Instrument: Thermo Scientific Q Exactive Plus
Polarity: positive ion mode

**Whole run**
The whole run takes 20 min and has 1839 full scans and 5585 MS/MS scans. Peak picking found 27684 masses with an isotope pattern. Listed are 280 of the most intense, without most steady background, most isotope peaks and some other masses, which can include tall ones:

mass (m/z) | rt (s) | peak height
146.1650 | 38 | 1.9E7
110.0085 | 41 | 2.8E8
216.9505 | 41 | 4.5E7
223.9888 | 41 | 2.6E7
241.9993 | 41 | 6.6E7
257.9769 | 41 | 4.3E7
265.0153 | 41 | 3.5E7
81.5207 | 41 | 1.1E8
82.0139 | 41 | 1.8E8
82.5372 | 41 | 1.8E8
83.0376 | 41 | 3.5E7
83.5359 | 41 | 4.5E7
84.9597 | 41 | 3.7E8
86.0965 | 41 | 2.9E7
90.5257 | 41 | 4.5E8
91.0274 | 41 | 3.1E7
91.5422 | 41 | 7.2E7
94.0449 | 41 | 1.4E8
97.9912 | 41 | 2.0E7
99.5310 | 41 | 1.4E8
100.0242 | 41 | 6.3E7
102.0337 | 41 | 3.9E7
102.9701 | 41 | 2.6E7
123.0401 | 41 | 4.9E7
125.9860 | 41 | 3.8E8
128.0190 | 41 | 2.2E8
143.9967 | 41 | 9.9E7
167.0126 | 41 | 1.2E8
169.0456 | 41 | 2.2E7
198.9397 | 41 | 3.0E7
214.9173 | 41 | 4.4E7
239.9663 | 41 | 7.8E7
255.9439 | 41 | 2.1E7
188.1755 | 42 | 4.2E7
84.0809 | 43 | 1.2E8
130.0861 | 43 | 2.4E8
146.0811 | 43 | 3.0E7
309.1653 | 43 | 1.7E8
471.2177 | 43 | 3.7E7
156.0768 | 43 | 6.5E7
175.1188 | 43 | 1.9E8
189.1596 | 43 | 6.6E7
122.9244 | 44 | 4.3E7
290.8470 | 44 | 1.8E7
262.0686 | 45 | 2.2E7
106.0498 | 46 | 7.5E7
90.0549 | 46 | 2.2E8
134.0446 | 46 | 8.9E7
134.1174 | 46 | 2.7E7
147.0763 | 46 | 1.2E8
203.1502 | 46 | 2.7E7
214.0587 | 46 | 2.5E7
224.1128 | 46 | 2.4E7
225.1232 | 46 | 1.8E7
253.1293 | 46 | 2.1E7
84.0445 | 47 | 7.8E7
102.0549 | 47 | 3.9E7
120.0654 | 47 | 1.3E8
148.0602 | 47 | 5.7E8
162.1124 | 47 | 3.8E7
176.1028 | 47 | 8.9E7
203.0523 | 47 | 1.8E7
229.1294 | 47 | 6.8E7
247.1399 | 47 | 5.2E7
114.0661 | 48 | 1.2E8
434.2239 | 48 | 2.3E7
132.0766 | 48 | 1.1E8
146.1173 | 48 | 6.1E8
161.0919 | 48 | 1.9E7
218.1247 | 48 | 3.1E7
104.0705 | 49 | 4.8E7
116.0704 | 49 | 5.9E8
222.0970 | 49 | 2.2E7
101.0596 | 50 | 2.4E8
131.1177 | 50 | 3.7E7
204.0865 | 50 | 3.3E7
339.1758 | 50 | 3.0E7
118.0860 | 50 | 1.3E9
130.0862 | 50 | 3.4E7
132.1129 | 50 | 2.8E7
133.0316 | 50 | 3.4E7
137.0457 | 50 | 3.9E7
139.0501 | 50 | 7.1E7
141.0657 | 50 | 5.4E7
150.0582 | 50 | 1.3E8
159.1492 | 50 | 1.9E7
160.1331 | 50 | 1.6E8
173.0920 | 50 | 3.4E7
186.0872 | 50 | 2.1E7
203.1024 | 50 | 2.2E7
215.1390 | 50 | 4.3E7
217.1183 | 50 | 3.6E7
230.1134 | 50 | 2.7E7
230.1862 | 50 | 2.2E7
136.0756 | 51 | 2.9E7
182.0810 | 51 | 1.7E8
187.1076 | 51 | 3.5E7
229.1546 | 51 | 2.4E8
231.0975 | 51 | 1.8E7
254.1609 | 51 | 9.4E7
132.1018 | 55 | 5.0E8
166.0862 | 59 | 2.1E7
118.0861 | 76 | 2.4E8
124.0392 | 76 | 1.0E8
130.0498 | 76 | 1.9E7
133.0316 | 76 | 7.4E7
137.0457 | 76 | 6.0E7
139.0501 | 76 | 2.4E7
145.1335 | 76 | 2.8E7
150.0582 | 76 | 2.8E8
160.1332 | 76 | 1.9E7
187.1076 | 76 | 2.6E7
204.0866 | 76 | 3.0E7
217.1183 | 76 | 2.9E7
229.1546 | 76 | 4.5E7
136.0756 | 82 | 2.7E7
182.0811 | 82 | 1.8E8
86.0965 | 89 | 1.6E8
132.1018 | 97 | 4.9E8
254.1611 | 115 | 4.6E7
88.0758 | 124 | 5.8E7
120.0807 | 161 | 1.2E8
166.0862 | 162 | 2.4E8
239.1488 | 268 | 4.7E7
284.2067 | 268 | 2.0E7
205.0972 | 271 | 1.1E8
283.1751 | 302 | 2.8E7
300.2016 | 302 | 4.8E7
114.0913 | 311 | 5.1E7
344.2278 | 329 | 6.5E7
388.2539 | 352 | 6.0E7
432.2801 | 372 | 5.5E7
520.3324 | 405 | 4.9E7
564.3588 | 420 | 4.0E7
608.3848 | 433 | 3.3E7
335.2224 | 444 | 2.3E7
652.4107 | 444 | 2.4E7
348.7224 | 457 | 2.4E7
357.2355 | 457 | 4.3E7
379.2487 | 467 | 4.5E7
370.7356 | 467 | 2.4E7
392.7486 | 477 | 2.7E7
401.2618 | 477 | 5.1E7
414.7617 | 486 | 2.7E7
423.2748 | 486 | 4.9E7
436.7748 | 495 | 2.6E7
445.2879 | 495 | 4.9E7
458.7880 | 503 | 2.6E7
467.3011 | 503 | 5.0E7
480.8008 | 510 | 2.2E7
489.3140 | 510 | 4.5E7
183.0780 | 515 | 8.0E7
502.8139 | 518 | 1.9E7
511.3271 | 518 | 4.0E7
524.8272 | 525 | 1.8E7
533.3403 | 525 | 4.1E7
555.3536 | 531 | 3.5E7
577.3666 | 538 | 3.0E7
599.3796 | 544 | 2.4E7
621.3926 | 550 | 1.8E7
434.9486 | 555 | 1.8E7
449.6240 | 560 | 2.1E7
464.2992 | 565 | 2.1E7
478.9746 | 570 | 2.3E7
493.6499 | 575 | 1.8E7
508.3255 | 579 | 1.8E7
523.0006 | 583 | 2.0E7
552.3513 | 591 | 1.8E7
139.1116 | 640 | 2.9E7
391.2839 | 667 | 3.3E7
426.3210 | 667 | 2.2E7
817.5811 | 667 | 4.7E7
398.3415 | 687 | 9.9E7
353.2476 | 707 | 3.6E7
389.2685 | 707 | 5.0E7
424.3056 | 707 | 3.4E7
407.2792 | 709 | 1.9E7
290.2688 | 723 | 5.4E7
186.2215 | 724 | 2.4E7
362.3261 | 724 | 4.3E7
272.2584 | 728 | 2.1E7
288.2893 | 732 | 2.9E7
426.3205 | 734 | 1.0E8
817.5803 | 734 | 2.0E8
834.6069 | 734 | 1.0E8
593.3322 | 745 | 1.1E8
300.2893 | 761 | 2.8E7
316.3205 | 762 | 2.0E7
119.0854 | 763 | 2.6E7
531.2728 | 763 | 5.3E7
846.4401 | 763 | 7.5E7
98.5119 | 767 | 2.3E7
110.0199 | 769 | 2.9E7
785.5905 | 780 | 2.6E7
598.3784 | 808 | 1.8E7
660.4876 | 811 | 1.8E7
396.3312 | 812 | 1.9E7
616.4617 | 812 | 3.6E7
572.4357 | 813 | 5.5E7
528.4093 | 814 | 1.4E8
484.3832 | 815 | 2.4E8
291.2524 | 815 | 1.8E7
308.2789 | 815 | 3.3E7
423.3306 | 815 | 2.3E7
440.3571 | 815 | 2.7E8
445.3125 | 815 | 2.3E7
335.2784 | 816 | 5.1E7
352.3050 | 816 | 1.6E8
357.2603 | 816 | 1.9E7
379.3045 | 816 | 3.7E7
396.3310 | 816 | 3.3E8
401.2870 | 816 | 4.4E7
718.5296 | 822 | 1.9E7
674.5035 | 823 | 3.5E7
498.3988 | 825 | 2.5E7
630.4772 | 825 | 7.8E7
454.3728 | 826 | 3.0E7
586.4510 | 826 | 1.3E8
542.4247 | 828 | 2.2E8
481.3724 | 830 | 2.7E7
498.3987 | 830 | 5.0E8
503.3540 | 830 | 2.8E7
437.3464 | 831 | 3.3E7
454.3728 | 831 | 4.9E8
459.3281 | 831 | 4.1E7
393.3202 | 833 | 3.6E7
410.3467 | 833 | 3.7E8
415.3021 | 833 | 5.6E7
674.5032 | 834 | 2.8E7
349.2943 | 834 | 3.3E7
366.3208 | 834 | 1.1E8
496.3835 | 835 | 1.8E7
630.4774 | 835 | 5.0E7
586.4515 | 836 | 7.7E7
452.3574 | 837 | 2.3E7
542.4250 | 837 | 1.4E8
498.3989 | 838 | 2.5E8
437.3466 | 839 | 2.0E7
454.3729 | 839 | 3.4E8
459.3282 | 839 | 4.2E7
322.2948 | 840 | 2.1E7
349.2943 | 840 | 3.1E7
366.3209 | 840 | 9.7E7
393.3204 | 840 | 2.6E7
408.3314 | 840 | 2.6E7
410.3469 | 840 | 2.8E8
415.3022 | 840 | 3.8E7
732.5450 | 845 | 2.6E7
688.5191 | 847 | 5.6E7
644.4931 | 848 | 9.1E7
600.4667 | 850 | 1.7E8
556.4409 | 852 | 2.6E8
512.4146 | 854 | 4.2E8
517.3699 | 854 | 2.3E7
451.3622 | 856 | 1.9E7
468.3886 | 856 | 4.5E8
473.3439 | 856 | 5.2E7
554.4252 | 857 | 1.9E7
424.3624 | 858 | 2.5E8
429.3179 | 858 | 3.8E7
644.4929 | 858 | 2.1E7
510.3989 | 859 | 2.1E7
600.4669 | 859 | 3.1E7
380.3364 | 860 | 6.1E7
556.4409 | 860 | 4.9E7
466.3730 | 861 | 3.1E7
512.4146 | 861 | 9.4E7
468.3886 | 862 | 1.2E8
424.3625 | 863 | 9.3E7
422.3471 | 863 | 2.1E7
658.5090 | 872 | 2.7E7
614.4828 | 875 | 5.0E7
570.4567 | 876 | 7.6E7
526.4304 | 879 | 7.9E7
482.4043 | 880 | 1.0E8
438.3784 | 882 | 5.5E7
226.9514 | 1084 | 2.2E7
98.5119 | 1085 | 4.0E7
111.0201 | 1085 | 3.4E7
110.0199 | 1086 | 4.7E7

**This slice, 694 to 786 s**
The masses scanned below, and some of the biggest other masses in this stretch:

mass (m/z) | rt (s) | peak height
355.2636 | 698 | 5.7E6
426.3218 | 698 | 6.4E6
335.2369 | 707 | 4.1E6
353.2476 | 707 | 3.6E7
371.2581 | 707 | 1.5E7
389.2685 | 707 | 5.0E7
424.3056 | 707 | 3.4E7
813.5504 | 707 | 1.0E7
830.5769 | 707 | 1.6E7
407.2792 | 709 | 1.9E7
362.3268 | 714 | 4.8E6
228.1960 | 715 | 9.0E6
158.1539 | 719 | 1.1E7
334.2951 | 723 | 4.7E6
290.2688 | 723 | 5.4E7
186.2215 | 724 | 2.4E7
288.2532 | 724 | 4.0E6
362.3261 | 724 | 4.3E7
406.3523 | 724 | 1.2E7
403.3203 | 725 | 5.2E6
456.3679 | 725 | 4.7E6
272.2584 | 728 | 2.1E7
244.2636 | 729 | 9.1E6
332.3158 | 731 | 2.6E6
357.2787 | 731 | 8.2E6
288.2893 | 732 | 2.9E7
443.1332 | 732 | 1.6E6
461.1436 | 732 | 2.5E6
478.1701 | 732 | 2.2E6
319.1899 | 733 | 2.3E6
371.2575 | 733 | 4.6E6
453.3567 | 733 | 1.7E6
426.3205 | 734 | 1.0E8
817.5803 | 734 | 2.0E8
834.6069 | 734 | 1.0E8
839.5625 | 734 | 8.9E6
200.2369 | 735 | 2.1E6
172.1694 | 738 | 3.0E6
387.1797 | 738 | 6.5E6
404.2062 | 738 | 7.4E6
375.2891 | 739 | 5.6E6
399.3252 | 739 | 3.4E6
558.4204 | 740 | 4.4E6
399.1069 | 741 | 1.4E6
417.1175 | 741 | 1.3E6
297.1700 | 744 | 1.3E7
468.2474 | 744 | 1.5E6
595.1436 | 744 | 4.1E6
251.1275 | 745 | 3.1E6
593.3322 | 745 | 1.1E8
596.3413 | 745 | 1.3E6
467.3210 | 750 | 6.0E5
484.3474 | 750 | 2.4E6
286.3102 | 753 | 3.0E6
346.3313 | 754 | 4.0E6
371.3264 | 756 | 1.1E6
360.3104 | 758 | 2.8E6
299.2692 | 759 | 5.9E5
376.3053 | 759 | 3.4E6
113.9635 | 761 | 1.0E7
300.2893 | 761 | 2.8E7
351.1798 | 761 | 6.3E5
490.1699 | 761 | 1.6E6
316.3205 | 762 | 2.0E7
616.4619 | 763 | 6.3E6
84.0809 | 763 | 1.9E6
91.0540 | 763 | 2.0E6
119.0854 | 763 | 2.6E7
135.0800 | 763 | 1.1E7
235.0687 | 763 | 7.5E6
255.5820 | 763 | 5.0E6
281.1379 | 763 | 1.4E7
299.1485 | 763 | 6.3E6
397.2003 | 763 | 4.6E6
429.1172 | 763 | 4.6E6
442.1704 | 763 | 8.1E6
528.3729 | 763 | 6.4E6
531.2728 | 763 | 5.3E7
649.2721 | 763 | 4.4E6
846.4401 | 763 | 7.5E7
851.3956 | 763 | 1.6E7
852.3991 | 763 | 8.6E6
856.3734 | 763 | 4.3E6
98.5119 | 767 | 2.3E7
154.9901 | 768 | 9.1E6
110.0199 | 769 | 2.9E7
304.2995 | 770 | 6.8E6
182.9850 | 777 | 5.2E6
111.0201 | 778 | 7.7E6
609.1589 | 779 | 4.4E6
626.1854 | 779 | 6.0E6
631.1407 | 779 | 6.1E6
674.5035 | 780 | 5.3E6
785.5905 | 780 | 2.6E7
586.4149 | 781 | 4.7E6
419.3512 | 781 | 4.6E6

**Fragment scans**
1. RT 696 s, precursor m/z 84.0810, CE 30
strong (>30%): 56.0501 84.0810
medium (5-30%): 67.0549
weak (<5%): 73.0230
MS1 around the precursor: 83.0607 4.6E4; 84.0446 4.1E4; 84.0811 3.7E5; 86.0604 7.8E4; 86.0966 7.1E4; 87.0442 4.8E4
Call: Composition C5H10N+; not identified further. Estimated probability 0.95.
Peaks: 84.0810: precursor; 67.0549: C5H7+ loss of NH3; 56.0501: C3H6N+ loss of C2H4
Chance of each structure for C5H9N [M+H]+: 1,2,3,6-Tetrahydropyridine, C1=CCNCC1 26%; 2-ethylidenecyclopropan-1-amine, CC=C1CC1N 5%; 2-Methylbutyronitrile, CCC(C)C#N 4%; something else 65%

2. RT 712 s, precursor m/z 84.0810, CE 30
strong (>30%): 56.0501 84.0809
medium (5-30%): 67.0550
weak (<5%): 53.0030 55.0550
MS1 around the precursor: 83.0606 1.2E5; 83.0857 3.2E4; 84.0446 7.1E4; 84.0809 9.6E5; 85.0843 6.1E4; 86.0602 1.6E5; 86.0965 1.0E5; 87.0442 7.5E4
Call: Composition C5H10N+; not identified further. Estimated probability 1.00.
Peaks: 84.0809: precursor; 67.0550: C5H7+ loss of NH3; 56.0501: C3H6N+ loss of C2H4; 55.0550: C4H7+ loss of CH3N
Chance of each structure: Prolinol, OCC1CCCN1 as [M+H-H2O]+ 21%; piperidin-3-ol, OC1CCCNC1 as [M+H-H2O]+ 10%; Tetrahydropyridine, C1=CNCCC1 as [M+H]+ 5%; something else 64%

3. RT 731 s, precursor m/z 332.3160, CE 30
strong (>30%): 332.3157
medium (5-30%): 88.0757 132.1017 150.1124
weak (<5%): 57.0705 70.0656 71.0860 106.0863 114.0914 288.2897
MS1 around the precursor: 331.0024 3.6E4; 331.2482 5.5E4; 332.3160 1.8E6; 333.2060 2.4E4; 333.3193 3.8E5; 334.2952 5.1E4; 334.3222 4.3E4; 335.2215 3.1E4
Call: Composition C19H42NO3+; not identified further. Estimated probability 0.99. Class: Organonitrogen compounds.
Peaks: 332.3157: precursor; 288.2897: C17H38NO2+ loss of C2H4O; 150.1124: C6H16NO3+; 132.1017: C6H14NO2+; 114.0914: C6H12NO+; 106.0863: C4H12NO2+; 88.0757: C4H10NO+; 71.0860: C5H11+; 70.0656: C4H8N+; 57.0705: C4H9+

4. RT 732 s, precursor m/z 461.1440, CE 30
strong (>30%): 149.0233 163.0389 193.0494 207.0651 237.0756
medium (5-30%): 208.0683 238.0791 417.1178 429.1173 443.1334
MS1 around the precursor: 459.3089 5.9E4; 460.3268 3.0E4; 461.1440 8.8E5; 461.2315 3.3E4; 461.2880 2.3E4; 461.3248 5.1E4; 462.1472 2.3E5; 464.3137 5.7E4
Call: Ion C23H25O10+, likely [M+H]+ of C23H24O10; structure open. Estimated probability 0.99.
Peaks: 443.1334: C23H23O9+ loss of H2O; 429.1173: C22H21O9+ loss of CH4O; 417.1178: C21H21O9+ loss of C2H4O; 237.0756: C12H13O5+; 207.0651: C11H11O4+; 193.0494: C10H9O4+; 163.0389: C9H7O3+; 149.0233: C8H5O3+
Chance of each structure for C23H24O10 [M+H]+: COC(=O)c1ccc(C(=O)OCCOCCOC(=O)c2ccc(C(=O)OCCO)cc2)cc1 (in silico) 12%; COCCOC(=O)c1ccc(C(=O)OCCOC(=O)c2ccc(C(=O)OCCO)cc2)cc1 4%; something else 84%

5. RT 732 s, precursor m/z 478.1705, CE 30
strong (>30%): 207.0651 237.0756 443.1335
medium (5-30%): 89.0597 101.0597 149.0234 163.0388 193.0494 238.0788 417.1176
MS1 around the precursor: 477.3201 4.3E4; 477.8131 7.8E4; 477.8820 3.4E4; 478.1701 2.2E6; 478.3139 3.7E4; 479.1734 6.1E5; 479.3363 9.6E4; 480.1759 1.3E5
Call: Elutes with scan 4, and together they fit one molecule, C23H24O10, as [M+H]+ there and [M+NH4]+ here. So this ion is probably C23H28NO10+.
Peaks: 443.1335: C23H23O9+ loss of H2O + NH3; 417.1176: C21H21O9+ loss of C2H7NO; 237.0756: C12H13O5+; 207.0651: C11H11O4+; 193.0494: C10H9O4+; 163.0388: C9H7O3+; 149.0234: C8H5O3+; 101.0597: C5H9O2+; 89.0597: C4H9O2+

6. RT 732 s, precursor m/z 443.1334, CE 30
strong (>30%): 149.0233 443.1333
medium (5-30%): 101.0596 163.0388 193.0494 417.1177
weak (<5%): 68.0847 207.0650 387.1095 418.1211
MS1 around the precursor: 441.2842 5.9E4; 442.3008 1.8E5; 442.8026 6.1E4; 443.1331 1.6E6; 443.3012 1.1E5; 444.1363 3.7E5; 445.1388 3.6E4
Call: Elutes with scan 4, and together they fit one molecule, C23H24O10, as [M+H]+ there and [M+H-H2O]+ here. So this ion is probably C23H23O9+.
Peaks: 443.1333: precursor; 417.1177: C21H21O9+ loss of C2H2; 207.0650: C11H11O4+; 193.0494: C10H9O4+; 163.0388: C9H7O3+; 149.0233: C8H5O3+; 101.0596: C5H9O2+

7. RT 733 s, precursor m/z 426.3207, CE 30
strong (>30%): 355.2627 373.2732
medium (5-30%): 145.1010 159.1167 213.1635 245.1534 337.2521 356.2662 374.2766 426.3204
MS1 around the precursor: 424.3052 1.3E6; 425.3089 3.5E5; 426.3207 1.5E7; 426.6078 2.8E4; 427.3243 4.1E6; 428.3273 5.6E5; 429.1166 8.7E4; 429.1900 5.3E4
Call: Neutral formula C24H40O5 ([M+NH4]+); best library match cholic acid, SMILES C1(O)CCC2(C)C(C1)CC(O)C1C2CC(O)C2(C)C(C(C)CCC(=O)O)CCC12.
Peaks: 426.3204: precursor; 373.2732: C24H37O3+ loss of 2 H2O + NH3; 355.2627: C24H35O2+; 337.2521: C24H33O+; 213.1635: C16H21+; 159.1167: C12H15+; 145.1010: C11H13+

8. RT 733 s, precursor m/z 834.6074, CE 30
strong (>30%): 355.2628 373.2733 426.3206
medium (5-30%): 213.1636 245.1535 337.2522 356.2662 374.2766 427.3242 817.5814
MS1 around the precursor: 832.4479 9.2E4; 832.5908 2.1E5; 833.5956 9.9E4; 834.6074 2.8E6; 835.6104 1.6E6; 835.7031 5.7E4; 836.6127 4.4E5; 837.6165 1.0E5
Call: Elutes with scan 7, and the two masses fit one molecule, C24H40O5, as [M+NH4]+ there and [2M+NH4]+ here. The ion is then C48H84NO10+.
Peaks: 817.5814: C48H81O10+ loss of NH3; 426.3206: C24H44NO5+; 373.2733: C24H37O3+; 355.2628: C24H35O2+; 337.2522: C24H33O+; 245.1535: C16H21O2+; 213.1636: C16H21+

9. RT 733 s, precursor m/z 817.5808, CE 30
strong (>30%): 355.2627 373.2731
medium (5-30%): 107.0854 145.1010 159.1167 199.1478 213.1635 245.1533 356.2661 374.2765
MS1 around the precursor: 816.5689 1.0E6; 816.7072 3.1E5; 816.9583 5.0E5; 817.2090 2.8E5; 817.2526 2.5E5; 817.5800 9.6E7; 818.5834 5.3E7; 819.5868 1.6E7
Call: Appears at about the same time as scan 7, and the two masses fit one molecule, C24H40O5, as [M+NH4]+ there and [2M+H]+ here. So this ion is probably C48H81O10+.
Peaks: 373.2731: C24H37O3+; 355.2627: C24H35O2+; 245.1533: C16H21O2+; 213.1635: C16H21+; 199.1478: C15H19+; 159.1167: C12H15+; 145.1010: C11H13+; 107.0854: C8H11+

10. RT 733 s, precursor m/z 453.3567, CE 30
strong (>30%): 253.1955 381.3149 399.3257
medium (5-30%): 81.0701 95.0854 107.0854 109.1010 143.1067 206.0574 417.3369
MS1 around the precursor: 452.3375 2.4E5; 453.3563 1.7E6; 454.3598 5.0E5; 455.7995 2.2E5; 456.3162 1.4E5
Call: Level 3: C27H48O5 | [M+H]+ | CC(CO)C(O)CCC(C)C1CCC2C3C(O)CC4CC(O)CCC4(C)C3CC(O)C12C or isomer The spectrum does not separate it from 5beta-Bufol (CC(CCCC(C)(O)CO)C1CCC2C3C(O)CC4CC(O)CCC4(C)C3CC(O)C12C).
Peaks: 417.3369: C27H45O3+ loss of 2 H2O; 399.3257: C27H43O2+ loss of 3 H2O; 381.3149: C27H41O+; 143.1067: C8H15O2+; 109.1010: C8H13+; 107.0854: C8H11+

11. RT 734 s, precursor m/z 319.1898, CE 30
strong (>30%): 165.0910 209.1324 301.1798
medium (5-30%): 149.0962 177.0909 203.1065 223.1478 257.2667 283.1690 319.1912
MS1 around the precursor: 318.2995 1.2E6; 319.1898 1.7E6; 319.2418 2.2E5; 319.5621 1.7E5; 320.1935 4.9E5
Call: Composition C19H27O4+; not identified further. Estimated probability 1.00.
Peaks: 319.1912: precursor; 301.1798: C19H25O3+ loss of H2O; 283.1690: C19H23O2+ loss of 2 H2O; 223.1478: C17H19+; 209.1324: C16H17+; 203.1065: C13H15O2+; 177.0909: C11H13O2+; 165.0910: C10H13O2+; 149.0962: C10H13O+

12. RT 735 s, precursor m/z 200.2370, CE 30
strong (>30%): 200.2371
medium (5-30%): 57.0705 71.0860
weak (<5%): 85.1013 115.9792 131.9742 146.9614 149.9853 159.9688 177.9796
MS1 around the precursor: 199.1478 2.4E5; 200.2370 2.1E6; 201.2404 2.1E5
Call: Composition C13H30N+; not identified further. Estimated probability 1.00.
Peaks: 200.2371: precursor; 85.1013: C6H13+; 71.0860: C5H11+; 57.0705: C4H9+

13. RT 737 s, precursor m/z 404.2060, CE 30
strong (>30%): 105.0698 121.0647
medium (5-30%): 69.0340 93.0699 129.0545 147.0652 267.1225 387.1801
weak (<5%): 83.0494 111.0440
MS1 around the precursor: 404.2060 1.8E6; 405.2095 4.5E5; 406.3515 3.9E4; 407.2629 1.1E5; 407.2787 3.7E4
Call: Ion C22H30NO6+, likely [M+NH4]+ of C22H26O6; structure open. Estimated probability 0.97.
Peaks: 387.1801: C22H27O6+ loss of NH3; 267.1225: C14H19O5+; 147.0652: C6H11O4+; 129.0545: C6H9O3+; 121.0647: C8H9O+; 105.0698: C8H9+; 93.0699: C7H9+; 69.0340: C4H5O+
Chance of each structure for C22H26O6 [M+NH4]+: Cc1ccc(C2OC3COC(c4ccc(C)cc4)OC3C(C(O)CO)O2)cc1 47%; Cc1ccc(C2OCC(C(O)C(O)C3COC(c4ccc(C)cc4)O3)O2)cc1 9%; Cc1ccccc1C1OC2COC(c3ccccc3C)OC2C(C(O)CO)O1 4%; Cc1ccc(C2OCC(C3OC(c4ccc(C)cc4)OC3C(O)CO)O2)cc1 3%; something else 37%

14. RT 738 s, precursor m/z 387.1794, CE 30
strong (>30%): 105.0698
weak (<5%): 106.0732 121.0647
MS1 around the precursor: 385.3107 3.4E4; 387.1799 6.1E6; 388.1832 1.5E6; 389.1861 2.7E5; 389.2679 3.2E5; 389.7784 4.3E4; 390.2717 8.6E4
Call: Appears at about the same time as scan 13, and the two masses fit one molecule, C22H26O6, as [M+NH4]+ there and [M+H]+ here. Tentatively Cc1ccc(C2OC3COC(c4ccc(C)cc4)OC3C(C(O)CO)O2)cc1 (C22H26O6, [M+H]+). Estimated probability 0.51.
Peaks: 105.0698: C8H9+
Chance of each structure for C22H26O6 [M+H]+: Cc1ccc(C2OC3COC(c4ccc(C)cc4)OC3C(C(O)CO)O2)cc1 51%; Cc1ccc(C2OCC(C3OC(c4ccc(C)cc4)OC3C(O)CO)O2)cc1 5%; Cc1ccc(C2OCC(C(O)C(O)C3COC(c4ccc(C)cc4)O3)O2)cc1 4%; something else 40%

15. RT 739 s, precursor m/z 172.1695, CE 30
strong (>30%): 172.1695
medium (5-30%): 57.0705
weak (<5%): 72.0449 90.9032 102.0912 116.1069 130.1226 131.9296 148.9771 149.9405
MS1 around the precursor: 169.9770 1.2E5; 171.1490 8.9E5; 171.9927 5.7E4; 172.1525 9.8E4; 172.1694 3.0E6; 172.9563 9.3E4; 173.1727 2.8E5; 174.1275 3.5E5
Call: Ion C10H22NO+, likely [M+H]+ of C10H21NO; structure open. Estimated probability 0.99.
Peaks: 172.1695: precursor; 130.1226: C7H16NO+ loss of C3H6; 116.1069: C6H14NO+ loss of C4H8; 102.0912: C5H12NO+ loss of C5H10; 72.0449: C3H6NO+; 57.0705: C4H9+
Chance of each structure for C10H21NO [M+H]+: N,N-Dimethyloctanamide, CCCCCCCC(=O)N(C)C 18%; something else 82%

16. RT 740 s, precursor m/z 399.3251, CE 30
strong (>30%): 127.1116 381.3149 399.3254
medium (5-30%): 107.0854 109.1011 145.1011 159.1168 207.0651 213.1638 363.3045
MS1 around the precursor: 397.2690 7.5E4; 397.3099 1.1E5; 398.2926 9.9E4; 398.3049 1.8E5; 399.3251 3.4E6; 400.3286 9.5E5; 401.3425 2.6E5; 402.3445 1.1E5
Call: Composition C27H43O2+; not identified further. Estimated probability 1.00.
Peaks: 399.3254: precursor; 381.3149: C27H41O+ loss of H2O; 363.3045: C27H39+ loss of 2 H2O; 213.1638: C16H21+; 159.1168: C12H15+; 145.1011: C11H13+; 127.1116: C8H15O+; 109.1011: C8H13+; 107.0854: C8H11+

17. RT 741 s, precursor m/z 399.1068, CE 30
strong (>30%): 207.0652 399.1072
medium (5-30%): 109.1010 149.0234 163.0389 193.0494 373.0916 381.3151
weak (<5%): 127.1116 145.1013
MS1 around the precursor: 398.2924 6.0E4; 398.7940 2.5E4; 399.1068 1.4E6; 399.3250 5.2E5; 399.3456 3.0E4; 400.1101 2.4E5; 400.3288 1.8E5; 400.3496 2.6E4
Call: Candidate ion formulas, none certain: C21H19O8+ 0.69; C13H23N2O10S+ 0.13. Under C21H19O8+: fragments: 373.0916 C19H17O8+, 207.0652 C11H11O4+, 193.0494 C10H9O4+, 163.0389 C9H7O3+, 149.0234 C8H5O3+, 145.1013 C11H13+.

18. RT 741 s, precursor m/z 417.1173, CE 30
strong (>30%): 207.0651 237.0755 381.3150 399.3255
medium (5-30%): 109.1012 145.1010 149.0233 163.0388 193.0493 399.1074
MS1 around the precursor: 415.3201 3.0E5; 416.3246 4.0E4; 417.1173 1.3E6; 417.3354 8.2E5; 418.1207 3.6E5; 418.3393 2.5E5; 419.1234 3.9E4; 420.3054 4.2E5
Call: Tentatively COC(=O)c1ccc(C(=O)OCCOC(=O)c2ccc(C(=O)OCCO)cc2)cc1 (C21H20O9, [M+H]+). Estimated probability 0.60.
Peaks: 399.1074: C21H19O8+ loss of H2O; 237.0755: C12H13O5+; 207.0651: C11H11O4+; 193.0493: C10H9O4+; 163.0388: C9H7O3+; 149.0233: C8H5O3+; 145.1010: C11H13+; 109.1012: C8H13+
Chance of each structure for C21H20O9 [M+H]+: COC(=O)c1ccc(C(=O)OCCOC(=O)c2ccc(C(=O)OCCO)cc2)cc1 60%; something else 40%

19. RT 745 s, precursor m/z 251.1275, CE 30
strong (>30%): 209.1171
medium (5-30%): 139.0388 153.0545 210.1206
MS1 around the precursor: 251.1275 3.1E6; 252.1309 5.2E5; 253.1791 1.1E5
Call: Composition C14H19O4+; not identified further. Estimated probability 1.00.
Peaks: 209.1171: C12H17O3+ loss of C2H2O; 153.0545: C8H9O3+ loss of C6H10O; 139.0388: C7H7O3+
Chance of each structure: CCCCCc1oc(CCC(=O)O)c(C(=O)O)c1C as [M+H-H2O]+ 12%; (7-methoxy-2,2-dimethyl-3,4-dihydrochromen-6-yl) acetate, COc1cc2c(cc1OC(C)=O)CCC(C)(C)O2 as [M+H]+ 10%; something else 78%

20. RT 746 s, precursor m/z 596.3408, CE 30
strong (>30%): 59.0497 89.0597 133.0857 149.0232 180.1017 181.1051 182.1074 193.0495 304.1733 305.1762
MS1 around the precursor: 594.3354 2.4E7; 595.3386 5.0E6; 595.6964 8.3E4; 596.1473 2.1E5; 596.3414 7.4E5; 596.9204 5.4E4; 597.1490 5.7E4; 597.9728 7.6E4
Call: By mass alone: 89.0597 C4H9O2+, 59.0497 C3H7O+.

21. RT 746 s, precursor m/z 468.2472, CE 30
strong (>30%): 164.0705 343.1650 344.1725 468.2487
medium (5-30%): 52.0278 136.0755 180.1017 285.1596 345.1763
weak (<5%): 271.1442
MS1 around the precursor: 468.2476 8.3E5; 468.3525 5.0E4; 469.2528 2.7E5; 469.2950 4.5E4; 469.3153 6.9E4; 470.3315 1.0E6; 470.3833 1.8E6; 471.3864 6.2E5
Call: By mass alone: 136.0755 C8H10NO+. Candidate ion formulas, none certain: C24H35N3NaO5+ 0.11.

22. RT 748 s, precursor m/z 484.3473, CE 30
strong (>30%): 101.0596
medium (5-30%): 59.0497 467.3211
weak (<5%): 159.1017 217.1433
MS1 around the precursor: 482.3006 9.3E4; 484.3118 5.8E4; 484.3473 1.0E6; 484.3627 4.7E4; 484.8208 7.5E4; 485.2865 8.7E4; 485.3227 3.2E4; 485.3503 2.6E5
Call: Ion C23H50NO9+, likely [M+NH4]+ of C23H46O9; structure open. Estimated probability 0.97.
Peaks: 467.3211: C23H47O9+ loss of NH3; 101.0596: C5H9O2+; 59.0497: C3H7O+
Chance of each structure for C23H46O9 [M+NH4]+: CC(=O)OC(C)COC(C)COC(C)COC(C)COC(C)COC(C)COC(C)CO (in silico) 10%; CC(=O)OCC(C)OCC(C)OCC(C)OCC(C)OCC(C)OCC(C)OCC(C)O (in silico) 9%; something else 81%

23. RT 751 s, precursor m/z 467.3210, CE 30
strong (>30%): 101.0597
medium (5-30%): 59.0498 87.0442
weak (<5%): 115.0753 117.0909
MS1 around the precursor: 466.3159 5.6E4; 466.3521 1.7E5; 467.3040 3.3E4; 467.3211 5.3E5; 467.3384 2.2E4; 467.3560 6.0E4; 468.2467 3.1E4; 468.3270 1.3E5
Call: Appears at about the same time as scan 22, and the two masses fit one molecule, C23H46O9, as [M+NH4]+ there and [M+H]+ here. So this ion is probably C23H47O9+.
Peaks: 117.0909: C6H13O2+; 115.0753: C6H11O2+; 101.0597: C5H9O2+; 59.0498: C3H7O+

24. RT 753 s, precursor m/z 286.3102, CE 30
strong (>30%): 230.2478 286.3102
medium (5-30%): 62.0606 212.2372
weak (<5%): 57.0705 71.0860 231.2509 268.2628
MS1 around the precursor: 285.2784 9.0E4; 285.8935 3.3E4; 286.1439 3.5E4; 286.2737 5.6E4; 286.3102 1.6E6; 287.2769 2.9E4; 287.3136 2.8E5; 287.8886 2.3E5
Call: Composition C18H40NO+; not identified further. Estimated probability 1.00.
Peaks: 286.3102: precursor; 230.2478: C14H32NO+ loss of C4H8; 212.2372: C14H30N+ loss of C4H10O; 71.0860: C5H11+; 62.0606: C2H8NO+; 57.0705: C4H9+

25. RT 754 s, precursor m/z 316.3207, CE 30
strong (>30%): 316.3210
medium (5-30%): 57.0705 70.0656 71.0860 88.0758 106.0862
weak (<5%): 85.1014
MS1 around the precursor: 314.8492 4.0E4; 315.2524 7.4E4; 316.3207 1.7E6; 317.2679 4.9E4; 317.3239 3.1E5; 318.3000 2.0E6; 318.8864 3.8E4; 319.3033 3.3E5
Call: Composition C19H42NO2+; not identified further. Estimated probability 1.00.
Peaks: 316.3210: precursor; 85.1014: C6H13+; 71.0860: C5H11+; 57.0705: C4H9+

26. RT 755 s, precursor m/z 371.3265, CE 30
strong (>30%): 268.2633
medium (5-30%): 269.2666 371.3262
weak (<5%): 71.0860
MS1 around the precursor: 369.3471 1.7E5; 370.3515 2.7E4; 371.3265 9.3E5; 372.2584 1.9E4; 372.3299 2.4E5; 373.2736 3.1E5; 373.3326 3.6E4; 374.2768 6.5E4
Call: Composition C21H43N2O3+; not identified further. Estimated probability 1.00.
Peaks: 371.3262: precursor; 268.2633: C17H34NO+

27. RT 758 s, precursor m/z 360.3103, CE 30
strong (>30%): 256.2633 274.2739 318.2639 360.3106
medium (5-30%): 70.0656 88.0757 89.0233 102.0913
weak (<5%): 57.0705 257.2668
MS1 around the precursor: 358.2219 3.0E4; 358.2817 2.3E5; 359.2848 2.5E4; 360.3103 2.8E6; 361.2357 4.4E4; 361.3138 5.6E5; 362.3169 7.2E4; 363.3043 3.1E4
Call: Best ion formula, uncertain: C20H42NO4+. Another ion of the same compound would help confirm this. Estimated probability 0.71.
Peaks: 360.3106: precursor; 318.2639: C17H36NO4+ loss of C3H6; 274.2739: C16H36NO2+ loss of C4H6O2; 256.2633: C16H34NO+; 102.0913: C5H12NO+; 89.0233: C3H5O3+; 88.0757: C4H10NO+; 70.0656: C4H8N+; 57.0705: C4H9+

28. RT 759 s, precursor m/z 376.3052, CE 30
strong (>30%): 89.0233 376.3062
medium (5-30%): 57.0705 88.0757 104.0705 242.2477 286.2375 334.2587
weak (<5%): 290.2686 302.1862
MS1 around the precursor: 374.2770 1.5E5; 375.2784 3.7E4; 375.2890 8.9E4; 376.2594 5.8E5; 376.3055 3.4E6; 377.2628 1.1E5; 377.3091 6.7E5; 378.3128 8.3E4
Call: Composition C20H42NO5+; not identified further. Another ion of the same compound would help confirm this. Estimated probability 0.90.
Peaks: 376.3062: precursor; 334.2587: C17H36NO5+ loss of C3H6; 290.2686: C16H36NO3+ loss of C4H6O2; 286.2375: C16H32NO3+ loss of C4H10O2; 242.2477: C15H32NO+; 104.0705: C4H10NO2+; 89.0233: C3H5O3+; 88.0757: C4H10NO+; 57.0705: C4H9+

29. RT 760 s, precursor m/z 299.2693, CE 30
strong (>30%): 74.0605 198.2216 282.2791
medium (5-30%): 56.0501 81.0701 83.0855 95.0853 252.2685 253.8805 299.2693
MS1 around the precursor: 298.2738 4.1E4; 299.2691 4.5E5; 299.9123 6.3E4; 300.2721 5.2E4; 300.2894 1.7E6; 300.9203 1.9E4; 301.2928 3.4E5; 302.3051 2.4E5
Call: By mass alone: 95.0853 C7H11+, 83.0855 C6H11+, 81.0701 C6H9+, 74.0605 C3H8NO+, 56.0501 C3H6N+.

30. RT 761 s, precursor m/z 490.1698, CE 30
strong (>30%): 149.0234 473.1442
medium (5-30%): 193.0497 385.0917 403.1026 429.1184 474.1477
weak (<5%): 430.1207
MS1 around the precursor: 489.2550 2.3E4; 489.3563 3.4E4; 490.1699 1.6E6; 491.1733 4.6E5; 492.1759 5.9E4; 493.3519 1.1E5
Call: Ion C24H28NO10+, likely [M+NH4]+ of C24H24O10; structure open. Estimated probability 0.96.
Peaks: 473.1442: C24H25O10+ loss of NH3; 429.1184: C22H21O9+ loss of C2H7NO; 403.1026: C20H19O9+ loss of C4H9NO; 385.0917: C20H17O8+; 193.0497: C10H9O4+; 149.0234: C8H5O3+
Chance of each structure for C24H24O10 [M+NH4]+: O=C1OCCOCCOC(=O)c2ccc(cc2)C(=O)OCCOCCOC(=O)c2ccc1cc2 22%; O=C1OCCOCCOC(=O)c2cccc(c2)C(=O)OCCOCCOC(=O)c2cccc1c2 13%; O=C1OCCOCCOC(=O)c2ccccc2C(=O)OCCOCCOC(=O)c2ccccc21 5%; something else 60%

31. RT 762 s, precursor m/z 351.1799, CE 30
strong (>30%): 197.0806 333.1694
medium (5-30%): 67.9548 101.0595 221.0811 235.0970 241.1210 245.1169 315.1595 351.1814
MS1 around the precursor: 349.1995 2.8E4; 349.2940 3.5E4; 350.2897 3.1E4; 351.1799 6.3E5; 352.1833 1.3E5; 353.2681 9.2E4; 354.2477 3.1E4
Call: Ion C19H27O6+, likely [M+H]+ of C19H26O6; structure open. Estimated probability 0.79.
Peaks: 351.1814: precursor; 333.1694: C19H25O5+ loss of H2O; 315.1595: C19H23O4+ loss of 2 H2O; 245.1169: C15H17O3+; 235.0970: C13H15O4+; 221.0811: C12H13O4+; 197.0806: C10H13O4+; 101.0595: C5H9O2+

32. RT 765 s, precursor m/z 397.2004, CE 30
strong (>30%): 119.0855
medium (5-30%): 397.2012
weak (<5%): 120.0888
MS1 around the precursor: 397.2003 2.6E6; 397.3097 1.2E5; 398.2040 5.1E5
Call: Composition C24H29O5+; not identified further. Estimated probability 0.96.
Peaks: 397.2012: precursor; 119.0855: C9H11+
Chance of each structure for C24H30O6 [M+H-H2O]+: Dimethyldibenzylidene sorbitol, Cc1ccc(C2OC3COC(c4ccc(C)c(C)c4)OC3C(C(O)CO)O2)cc1C 21%; Cc1ccc(C)c(C2OC3COC(c4cc(C)ccc4C)OC3C(C(O)CO)O2)c1 7%; something else 72%

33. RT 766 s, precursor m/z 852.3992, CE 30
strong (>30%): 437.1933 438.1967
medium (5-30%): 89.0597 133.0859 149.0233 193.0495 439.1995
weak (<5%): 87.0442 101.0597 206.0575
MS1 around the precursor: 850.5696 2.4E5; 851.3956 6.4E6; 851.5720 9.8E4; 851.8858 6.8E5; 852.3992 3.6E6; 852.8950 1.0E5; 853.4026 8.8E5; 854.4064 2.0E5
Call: By mass alone: 89.0597 C4H9O2+.

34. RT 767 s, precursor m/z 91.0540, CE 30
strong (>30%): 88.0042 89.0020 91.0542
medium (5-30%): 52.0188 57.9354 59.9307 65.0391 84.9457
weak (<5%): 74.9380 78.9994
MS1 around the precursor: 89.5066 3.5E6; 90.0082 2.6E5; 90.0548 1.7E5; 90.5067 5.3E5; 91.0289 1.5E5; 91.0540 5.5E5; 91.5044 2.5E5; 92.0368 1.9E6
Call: Best ion formula, uncertain: C7H7+. Some main peaks are unassigned, so the spectrum may be mixed. The spectrum may be mixed.

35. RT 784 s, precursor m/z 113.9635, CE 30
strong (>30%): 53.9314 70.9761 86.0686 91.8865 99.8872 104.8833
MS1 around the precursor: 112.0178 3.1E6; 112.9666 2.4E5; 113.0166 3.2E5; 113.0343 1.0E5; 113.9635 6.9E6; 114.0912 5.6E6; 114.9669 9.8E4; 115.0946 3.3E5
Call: Reads as inorganic or metal-containing ion. Estimated probability 0.65.

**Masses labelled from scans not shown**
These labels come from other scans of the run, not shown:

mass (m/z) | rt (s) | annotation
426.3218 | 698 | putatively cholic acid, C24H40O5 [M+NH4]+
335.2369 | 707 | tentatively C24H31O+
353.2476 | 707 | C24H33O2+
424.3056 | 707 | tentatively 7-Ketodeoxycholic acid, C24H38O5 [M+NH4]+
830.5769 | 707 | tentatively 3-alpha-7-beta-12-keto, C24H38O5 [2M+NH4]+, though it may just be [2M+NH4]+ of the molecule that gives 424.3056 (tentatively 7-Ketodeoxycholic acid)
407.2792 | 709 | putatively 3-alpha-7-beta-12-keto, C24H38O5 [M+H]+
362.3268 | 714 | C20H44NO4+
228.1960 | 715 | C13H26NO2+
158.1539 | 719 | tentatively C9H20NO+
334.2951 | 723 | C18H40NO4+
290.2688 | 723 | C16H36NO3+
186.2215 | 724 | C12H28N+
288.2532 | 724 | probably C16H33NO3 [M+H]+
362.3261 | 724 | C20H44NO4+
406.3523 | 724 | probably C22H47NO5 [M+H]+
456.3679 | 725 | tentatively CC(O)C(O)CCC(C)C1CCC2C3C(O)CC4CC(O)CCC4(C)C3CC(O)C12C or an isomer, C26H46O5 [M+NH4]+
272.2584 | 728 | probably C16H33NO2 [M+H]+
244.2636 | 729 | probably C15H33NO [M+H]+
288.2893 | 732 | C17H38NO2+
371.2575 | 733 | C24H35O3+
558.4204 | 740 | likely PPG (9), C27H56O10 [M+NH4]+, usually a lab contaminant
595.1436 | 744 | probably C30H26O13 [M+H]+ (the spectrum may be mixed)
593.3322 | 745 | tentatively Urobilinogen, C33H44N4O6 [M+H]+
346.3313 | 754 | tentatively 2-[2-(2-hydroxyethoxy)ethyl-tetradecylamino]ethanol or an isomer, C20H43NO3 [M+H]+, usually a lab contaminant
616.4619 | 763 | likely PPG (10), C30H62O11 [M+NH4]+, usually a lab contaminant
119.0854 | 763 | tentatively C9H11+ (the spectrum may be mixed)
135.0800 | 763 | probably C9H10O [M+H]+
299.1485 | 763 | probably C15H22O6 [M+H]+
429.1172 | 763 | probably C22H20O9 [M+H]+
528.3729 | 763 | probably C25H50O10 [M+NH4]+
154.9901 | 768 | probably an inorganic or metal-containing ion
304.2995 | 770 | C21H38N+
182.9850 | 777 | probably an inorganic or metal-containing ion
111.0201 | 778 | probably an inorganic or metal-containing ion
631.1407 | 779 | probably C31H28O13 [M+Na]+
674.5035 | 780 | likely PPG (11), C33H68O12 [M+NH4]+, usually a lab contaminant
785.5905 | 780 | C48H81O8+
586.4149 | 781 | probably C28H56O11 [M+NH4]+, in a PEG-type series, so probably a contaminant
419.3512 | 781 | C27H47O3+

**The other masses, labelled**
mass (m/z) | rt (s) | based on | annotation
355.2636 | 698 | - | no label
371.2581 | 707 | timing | probably [M+H-2H2O]+ of the molecule that gives 424.3056 (tentatively 7-Ketodeoxycholic acid)
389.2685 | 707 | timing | probably [M+H-H2O]+ of the molecule that gives 424.3056 (tentatively 7-Ketodeoxycholic acid)
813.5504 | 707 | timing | probably [2M+H]+ of the molecule that gives 424.3056 (tentatively 7-Ketodeoxycholic acid)
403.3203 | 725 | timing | probably [M+H-2H2O]+ of the molecule that gives 456.3679 (C26H46O5)
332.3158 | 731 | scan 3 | C19H42NO3+
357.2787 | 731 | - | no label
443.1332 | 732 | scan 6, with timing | probably [M+H-H2O]+ of the molecule that gives 461.1436 (C23H24O10)
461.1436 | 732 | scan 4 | probably C23H24O10 [M+H]+
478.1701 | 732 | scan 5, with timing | probably [M+NH4]+ of the molecule that gives 461.1436 (C23H24O10)
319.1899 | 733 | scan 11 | C19H27O4+
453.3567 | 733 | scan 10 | tentatively CC(CO)C(O)CCC(C)C1CCC2C3C(O)CC4CC(O)CCC4(C)C3CC(O)C12C or an isomer, C27H48O5 [M+H]+
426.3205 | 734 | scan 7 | putatively cholic acid, C24H40O5 [M+NH4]+
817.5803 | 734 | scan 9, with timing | probably [2M+H]+ of the molecule that gives 426.3205 (putatively cholic acid)
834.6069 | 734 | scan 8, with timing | probably [2M+NH4]+ of the molecule that gives 426.3205 (putatively cholic acid)
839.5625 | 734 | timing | probably [2M+Na]+ of the molecule that gives 426.3205 (putatively cholic acid)
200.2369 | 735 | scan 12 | C13H30N+
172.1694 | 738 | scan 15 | probably C10H21NO [M+H]+
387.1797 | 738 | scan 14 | tentatively Cc1ccc(C2OC3COC(c4ccc(C)cc4)OC3C(C(O)CO)O2)cc1, C22H26O6 [M+H]+
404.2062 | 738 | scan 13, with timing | probably [M+NH4]+ of the molecule that gives 387.1797 (C22H26O6)
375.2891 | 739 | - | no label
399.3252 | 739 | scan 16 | C27H43O2+
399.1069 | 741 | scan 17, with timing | probably [M+H-H2O]+ of the molecule that gives 417.1175 (C21H20O9), usually a lab contaminant
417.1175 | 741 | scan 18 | tentatively COC(=O)c1ccc(C(=O)OCCOC(=O)c2ccc(C(=O)OCCO)cc2)cc1, C21H20O9 [M+H]+, usually a lab contaminant
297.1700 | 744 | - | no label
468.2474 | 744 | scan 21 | no label
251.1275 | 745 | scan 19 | C14H19O4+
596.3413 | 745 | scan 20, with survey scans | probably an isotope peak of 593.3322
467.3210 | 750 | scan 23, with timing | probably [M+H]+ of the molecule that gives 484.3474 (C23H46O9)
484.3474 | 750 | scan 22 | probably C23H46O9 [M+NH4]+
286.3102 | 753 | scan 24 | C18H40NO+
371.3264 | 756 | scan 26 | C21H43N2O3+
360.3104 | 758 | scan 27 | tentatively C20H42NO4+
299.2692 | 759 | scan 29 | no label
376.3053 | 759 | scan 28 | probably C20H42NO5+
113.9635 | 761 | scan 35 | probably an inorganic or metal-containing ion
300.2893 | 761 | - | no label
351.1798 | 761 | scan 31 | probably C19H26O6 [M+H]+
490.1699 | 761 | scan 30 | probably C24H24O10 [M+NH4]+
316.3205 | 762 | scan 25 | C19H42NO2+
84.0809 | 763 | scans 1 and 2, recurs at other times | C5H10N+ (perhaps background, or a peak's tail)
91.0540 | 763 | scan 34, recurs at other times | tentatively C7H7+ (the spectrum may be mixed) (perhaps background, or a peak's tail)
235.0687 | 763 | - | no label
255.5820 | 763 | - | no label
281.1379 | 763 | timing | probably [M+H-H2O]+ of the molecule that gives 299.1485 (C15H22O6)
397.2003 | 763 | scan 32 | C24H29O5+
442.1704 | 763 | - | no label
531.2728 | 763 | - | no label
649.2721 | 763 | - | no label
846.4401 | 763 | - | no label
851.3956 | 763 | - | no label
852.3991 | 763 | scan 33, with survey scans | probably an isotope peak of 851.3956
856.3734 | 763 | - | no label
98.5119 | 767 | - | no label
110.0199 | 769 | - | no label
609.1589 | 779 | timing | probably [M+H]+ of the molecule that gives 631.1407 (C31H28O13)
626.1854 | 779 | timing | probably [M+NH4]+ of the molecule that gives 631.1407 (C31H28O13)

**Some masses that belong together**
- At 707 s, 4 masses probably come from one molecule, tentatively 7-Ketodeoxycholic acid (C24H38O5): 424.3056 [M+NH4]+, 389.2685 [M+H-H2O]+, 371.2581 [M+H-2H2O]+ and 813.5504 [2M+H]+.
- At 725 s, 2 masses probably come from one molecule, tentatively CC(O)C(O)CCC(C)C1CCC2C3C(O)CC4CC(O)CCC4(C)C3CC(O)C12C or an isomer (C26H46O5): 456.3679 [M+NH4]+ and 403.3203 [M+H-2H2O]+.
- At 732 s, 3 masses probably come from one molecule, C23H24O10: 461.1436 [M+H]+, 478.1701 [M+NH4]+ and 443.1332 [M+H-H2O]+.
- At 734 s, 4 masses probably come from one molecule, putatively cholic acid (C24H40O5): 426.3205 [M+NH4]+, 817.5803 [2M+H]+, 839.5625 [2M+Na]+ and 834.6069 [2M+NH4]+.
- At 738 s, 2 masses probably come from one molecule, tentatively Cc1ccc(C2OC3COC(c4ccc(C)cc4)OC3C(C(O)CO)O2)cc1 (C22H26O6): 387.1797 [M+H]+ and 404.2062 [M+NH4]+.
- At 741 s, 2 masses probably come from one molecule, tentatively COC(=O)c1ccc(C(=O)OCCOC(=O)c2ccc(C(=O)OCCO)cc2)cc1 (C21H20O9), usually a lab contaminant: 417.1175 [M+H]+ and 399.1069 [M+H-H2O]+.
- At 750 s, 2 masses probably come from one molecule, C23H46O9: 484.3474 [M+NH4]+ and 467.3210 [M+H]+.
- At 763 s, 2 masses probably come from one molecule, C15H22O6: 299.1485 [M+H]+ and 281.1379 [M+H-H2O]+.
- At 779 s, 3 masses probably come from one molecule, C31H28O13: 631.1407 [M+Na]+, 609.1589 [M+H]+ and 626.1854 [M+NH4]+.